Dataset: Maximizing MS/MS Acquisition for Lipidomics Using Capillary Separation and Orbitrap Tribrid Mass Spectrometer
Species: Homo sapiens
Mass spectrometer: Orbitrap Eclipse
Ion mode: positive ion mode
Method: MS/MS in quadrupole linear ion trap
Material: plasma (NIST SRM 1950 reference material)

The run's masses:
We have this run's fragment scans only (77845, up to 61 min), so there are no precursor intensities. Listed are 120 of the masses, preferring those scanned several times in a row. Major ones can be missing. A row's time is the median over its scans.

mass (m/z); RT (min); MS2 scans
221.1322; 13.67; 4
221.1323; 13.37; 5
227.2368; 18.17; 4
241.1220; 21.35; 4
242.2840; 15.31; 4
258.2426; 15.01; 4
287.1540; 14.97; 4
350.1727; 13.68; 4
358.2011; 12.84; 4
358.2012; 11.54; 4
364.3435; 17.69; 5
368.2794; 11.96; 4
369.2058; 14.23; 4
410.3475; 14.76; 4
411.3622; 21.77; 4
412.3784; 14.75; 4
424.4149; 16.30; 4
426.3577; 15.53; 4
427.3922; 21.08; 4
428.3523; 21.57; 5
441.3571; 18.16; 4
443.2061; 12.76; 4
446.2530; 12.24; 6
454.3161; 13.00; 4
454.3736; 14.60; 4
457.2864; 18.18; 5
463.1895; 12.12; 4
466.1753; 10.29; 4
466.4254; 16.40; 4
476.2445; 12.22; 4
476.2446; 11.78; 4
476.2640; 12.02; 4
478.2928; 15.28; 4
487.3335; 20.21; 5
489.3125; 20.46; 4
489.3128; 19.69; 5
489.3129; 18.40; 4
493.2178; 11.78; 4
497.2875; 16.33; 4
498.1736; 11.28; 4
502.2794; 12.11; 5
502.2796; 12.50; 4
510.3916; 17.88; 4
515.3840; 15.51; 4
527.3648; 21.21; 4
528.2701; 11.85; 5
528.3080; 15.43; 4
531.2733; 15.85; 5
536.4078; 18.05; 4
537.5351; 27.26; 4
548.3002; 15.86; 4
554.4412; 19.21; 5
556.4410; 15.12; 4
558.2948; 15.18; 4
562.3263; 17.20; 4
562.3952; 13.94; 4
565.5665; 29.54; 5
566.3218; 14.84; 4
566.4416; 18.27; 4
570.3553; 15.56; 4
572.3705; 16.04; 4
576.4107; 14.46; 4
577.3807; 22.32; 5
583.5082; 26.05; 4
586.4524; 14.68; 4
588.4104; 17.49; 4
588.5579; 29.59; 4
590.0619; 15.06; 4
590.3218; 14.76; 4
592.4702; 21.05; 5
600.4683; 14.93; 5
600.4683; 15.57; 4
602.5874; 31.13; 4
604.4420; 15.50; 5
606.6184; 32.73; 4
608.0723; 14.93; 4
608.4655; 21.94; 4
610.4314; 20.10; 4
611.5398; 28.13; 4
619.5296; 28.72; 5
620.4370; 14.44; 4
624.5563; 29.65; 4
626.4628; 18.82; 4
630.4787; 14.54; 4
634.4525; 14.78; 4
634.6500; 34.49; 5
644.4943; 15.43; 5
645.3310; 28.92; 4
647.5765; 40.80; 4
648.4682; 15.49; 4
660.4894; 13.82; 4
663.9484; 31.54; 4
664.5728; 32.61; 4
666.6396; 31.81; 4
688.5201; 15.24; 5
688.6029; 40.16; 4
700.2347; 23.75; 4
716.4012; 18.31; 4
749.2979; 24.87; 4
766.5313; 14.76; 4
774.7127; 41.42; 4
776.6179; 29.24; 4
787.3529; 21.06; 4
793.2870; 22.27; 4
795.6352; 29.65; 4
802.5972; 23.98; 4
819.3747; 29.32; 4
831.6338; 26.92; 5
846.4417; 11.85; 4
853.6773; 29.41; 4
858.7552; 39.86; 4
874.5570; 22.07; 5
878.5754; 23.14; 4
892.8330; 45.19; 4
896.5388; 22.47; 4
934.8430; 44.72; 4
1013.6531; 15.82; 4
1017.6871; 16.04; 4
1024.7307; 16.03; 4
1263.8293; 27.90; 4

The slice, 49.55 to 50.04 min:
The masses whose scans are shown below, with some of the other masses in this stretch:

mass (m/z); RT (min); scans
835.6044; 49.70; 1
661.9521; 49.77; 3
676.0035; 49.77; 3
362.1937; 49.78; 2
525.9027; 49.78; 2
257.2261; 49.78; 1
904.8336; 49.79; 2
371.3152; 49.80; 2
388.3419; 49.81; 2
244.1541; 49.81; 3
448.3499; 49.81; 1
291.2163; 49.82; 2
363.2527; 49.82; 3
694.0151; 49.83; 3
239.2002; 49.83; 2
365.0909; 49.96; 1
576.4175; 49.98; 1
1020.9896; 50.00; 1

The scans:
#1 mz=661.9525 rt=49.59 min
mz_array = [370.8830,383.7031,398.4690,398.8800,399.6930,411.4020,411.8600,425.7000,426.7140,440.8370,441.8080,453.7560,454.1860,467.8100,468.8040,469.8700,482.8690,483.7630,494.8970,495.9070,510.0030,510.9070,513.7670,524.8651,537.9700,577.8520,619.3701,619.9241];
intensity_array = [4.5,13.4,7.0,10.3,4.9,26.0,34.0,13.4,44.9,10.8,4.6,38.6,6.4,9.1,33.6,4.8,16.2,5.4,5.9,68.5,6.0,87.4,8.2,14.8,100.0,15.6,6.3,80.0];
Likely inorganic or metal-containing ion.

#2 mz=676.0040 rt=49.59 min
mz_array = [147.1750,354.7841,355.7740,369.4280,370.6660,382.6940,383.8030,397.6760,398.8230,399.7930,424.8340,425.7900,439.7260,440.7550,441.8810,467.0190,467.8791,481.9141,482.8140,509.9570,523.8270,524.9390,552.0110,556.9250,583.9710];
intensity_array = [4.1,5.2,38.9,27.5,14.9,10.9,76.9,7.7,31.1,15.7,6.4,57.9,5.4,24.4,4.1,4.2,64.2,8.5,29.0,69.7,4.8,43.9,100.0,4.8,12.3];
Likely inorganic or metal-containing ion.

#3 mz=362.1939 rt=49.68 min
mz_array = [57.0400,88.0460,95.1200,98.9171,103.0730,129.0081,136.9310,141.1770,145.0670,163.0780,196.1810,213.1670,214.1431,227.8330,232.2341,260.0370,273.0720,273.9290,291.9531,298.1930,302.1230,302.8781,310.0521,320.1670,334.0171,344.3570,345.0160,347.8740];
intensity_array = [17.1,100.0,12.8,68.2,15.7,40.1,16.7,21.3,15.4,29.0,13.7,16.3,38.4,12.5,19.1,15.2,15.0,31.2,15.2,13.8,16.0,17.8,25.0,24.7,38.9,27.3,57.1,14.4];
Tentative composition C18H29NNaO5+. This ion alone may not settle the call. Some main peaks are unassigned, so the spectrum may be mixed.

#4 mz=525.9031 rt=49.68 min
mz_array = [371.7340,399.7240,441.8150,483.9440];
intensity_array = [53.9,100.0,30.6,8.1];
Likely inorganic or metal-containing ion.

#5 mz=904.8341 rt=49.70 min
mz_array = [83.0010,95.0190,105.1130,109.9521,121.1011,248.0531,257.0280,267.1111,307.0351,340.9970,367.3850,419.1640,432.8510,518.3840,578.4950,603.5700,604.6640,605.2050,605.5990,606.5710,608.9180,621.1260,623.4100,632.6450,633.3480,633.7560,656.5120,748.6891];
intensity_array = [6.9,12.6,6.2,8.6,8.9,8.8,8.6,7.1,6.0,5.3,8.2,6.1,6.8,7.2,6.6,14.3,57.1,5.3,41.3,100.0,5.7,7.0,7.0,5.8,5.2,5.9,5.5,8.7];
Tentative composition C57H110NO6+.

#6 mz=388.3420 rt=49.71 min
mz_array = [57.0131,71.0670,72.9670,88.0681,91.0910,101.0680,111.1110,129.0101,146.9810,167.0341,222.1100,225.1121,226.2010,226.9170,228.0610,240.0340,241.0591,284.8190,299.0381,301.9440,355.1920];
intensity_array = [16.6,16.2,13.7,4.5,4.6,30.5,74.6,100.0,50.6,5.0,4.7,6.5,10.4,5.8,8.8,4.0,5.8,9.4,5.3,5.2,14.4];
Tentative composition C22H46NO4+. A better scan would help confirm this. Some main peaks are unassigned, so the spectrum may be mixed.

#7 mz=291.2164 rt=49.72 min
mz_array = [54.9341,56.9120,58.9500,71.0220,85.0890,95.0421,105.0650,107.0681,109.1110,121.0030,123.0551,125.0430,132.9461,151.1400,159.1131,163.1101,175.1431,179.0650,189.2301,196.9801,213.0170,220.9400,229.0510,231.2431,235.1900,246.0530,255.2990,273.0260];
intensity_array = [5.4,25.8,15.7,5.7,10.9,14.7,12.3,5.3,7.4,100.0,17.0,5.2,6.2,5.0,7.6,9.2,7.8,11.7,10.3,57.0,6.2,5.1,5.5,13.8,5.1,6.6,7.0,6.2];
Unknown.

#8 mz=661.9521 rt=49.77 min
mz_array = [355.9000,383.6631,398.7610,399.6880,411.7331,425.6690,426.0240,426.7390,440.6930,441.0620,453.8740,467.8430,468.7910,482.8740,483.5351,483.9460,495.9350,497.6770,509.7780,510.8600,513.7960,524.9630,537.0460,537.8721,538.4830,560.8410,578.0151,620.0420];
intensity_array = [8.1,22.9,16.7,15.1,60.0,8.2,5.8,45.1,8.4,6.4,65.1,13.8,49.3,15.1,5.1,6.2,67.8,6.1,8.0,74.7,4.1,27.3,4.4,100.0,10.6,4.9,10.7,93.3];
Likely inorganic or metal-containing ion.

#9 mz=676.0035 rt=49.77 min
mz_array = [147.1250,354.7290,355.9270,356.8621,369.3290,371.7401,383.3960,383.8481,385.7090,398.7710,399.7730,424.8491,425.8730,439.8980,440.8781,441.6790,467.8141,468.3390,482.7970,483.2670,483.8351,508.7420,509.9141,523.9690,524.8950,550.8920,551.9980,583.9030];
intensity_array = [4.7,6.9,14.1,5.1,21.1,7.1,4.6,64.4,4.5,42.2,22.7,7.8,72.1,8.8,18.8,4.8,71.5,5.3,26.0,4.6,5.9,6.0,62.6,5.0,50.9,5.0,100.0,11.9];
Likely inorganic or metal-containing ion.

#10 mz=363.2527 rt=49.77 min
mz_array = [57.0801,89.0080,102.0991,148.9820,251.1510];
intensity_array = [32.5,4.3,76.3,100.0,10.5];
Composition C22H35O4+; not identified further. A better scan would help confirm this. Some main peaks are unassigned, so the spectrum may be mixed.

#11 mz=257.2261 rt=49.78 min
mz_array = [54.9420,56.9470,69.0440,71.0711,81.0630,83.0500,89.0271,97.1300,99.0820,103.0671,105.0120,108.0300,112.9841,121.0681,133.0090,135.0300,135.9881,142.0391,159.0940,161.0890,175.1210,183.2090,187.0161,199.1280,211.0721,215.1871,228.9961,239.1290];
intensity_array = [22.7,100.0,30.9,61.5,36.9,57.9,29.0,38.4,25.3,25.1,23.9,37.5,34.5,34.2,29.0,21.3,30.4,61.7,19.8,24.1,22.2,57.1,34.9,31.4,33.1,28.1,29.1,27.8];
No confident match or formula.

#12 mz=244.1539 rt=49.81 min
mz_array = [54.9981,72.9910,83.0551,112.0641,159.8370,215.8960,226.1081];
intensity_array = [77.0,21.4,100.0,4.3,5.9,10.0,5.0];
Tentative composition C12H22NO4+. A better scan would help confirm this. Some main peaks are unassigned, so the spectrum may be mixed.

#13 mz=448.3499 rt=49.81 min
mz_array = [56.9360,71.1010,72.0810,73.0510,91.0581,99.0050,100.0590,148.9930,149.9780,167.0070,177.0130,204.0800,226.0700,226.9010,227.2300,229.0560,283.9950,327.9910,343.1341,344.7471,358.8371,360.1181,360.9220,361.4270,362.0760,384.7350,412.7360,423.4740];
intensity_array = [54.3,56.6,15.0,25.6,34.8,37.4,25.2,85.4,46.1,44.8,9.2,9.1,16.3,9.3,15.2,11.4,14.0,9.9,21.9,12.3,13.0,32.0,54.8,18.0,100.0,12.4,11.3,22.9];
Unknown.

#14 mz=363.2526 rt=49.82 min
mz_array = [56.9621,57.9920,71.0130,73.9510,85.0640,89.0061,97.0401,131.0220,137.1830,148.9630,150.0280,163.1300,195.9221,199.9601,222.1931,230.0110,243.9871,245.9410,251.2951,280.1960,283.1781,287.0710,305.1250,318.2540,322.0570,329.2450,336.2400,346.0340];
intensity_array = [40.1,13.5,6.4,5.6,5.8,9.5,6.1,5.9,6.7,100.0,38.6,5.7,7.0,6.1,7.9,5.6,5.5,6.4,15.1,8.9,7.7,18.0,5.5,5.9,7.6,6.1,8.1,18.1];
Composition C22H35O4+; not identified further. A better scan would help confirm this. Some main peaks are unassigned, so the spectrum may be mixed.

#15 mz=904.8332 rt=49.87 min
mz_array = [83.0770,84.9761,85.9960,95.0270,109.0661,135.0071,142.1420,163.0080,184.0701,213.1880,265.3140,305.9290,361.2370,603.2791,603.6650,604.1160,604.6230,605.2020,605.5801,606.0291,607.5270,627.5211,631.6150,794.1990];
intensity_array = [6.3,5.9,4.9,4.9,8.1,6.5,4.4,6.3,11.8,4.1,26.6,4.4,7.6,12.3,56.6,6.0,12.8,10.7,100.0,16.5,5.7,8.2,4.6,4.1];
Tentative composition C57H110NO6+.

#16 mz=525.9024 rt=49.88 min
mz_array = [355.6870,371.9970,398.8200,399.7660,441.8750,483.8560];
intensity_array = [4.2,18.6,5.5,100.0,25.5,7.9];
Likely inorganic or metal-containing ion.

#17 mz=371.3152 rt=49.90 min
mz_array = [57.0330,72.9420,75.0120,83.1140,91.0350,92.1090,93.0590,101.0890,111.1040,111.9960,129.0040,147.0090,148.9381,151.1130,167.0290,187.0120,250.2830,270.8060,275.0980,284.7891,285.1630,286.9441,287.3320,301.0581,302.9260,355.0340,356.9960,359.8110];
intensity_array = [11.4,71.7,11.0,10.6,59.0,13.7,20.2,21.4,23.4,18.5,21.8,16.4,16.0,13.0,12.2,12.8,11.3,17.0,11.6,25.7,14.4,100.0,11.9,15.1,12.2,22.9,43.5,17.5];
No annotation.

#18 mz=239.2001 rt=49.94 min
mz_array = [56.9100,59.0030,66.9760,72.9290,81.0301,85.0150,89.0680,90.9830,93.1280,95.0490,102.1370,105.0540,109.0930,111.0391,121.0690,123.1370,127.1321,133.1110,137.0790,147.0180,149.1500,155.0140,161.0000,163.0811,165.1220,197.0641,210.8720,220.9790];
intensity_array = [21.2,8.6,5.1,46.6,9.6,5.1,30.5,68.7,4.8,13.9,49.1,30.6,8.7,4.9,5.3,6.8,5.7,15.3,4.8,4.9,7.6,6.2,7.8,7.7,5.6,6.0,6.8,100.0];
Unassigned.

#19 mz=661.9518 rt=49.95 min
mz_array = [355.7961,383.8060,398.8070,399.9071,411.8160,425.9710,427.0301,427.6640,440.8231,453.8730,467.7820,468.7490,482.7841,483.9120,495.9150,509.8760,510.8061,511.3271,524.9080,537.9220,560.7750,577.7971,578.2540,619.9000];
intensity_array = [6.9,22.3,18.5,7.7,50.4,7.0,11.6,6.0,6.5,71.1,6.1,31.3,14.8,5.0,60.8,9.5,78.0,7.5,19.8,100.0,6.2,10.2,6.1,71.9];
Likely inorganic or metal-containing ion.

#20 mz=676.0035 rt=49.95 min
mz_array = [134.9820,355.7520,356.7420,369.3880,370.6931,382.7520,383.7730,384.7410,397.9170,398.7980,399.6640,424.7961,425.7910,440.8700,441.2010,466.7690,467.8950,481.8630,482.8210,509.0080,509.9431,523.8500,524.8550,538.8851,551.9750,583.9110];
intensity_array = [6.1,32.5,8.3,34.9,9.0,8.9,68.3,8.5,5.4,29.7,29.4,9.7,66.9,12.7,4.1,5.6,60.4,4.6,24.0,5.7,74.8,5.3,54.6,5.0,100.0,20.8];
Likely inorganic or metal-containing ion.

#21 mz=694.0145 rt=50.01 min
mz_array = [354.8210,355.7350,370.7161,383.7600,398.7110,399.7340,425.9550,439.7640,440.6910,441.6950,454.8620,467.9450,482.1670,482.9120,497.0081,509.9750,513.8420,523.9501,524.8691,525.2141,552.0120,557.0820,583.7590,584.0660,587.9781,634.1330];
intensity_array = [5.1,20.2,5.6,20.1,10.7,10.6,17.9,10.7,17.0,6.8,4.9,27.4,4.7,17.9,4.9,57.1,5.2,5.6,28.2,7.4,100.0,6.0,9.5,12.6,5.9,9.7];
Likely inorganic or metal-containing ion.

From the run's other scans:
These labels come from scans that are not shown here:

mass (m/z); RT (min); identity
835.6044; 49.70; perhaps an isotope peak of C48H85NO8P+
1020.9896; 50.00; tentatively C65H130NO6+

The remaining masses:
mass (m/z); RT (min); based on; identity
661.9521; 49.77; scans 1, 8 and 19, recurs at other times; probably an inorganic or metal-containing ion (perhaps background, or a peak's tail)
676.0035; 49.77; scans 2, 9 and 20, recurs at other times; probably an inorganic or metal-containing ion (perhaps background, or a peak's tail)
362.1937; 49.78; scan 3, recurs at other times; tentatively C18H29NNaO5+ (the spectrum may be mixed) (perhaps background, or a peak's tail)
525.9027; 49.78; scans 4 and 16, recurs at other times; probably an inorganic or metal-containing ion (perhaps background, or a peak's tail)
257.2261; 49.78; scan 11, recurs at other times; unknown (perhaps background, or a peak's tail)
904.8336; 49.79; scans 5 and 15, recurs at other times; tentatively C57H110NO6+ (perhaps background, or a peak's tail)
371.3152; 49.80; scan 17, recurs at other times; unknown (perhaps background, or a peak's tail)
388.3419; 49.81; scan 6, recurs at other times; tentatively C22H46NO4+ (the spectrum may be mixed) (perhaps background, or a peak's tail)
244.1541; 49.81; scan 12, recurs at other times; tentatively C12H22NO4+ (the spectrum may be mixed) (perhaps background, or a peak's tail)
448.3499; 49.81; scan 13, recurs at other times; unknown (perhaps background, or a peak's tail)
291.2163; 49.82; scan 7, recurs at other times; unknown (perhaps background, or a peak's tail)
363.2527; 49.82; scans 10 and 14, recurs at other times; probably C22H35O4+ (the spectrum may be mixed) (perhaps background, or a peak's tail)
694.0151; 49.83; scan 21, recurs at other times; probably an inorganic or metal-containing ion (perhaps background, or a peak's tail)
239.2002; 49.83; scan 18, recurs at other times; unknown (perhaps background, or a peak's tail)
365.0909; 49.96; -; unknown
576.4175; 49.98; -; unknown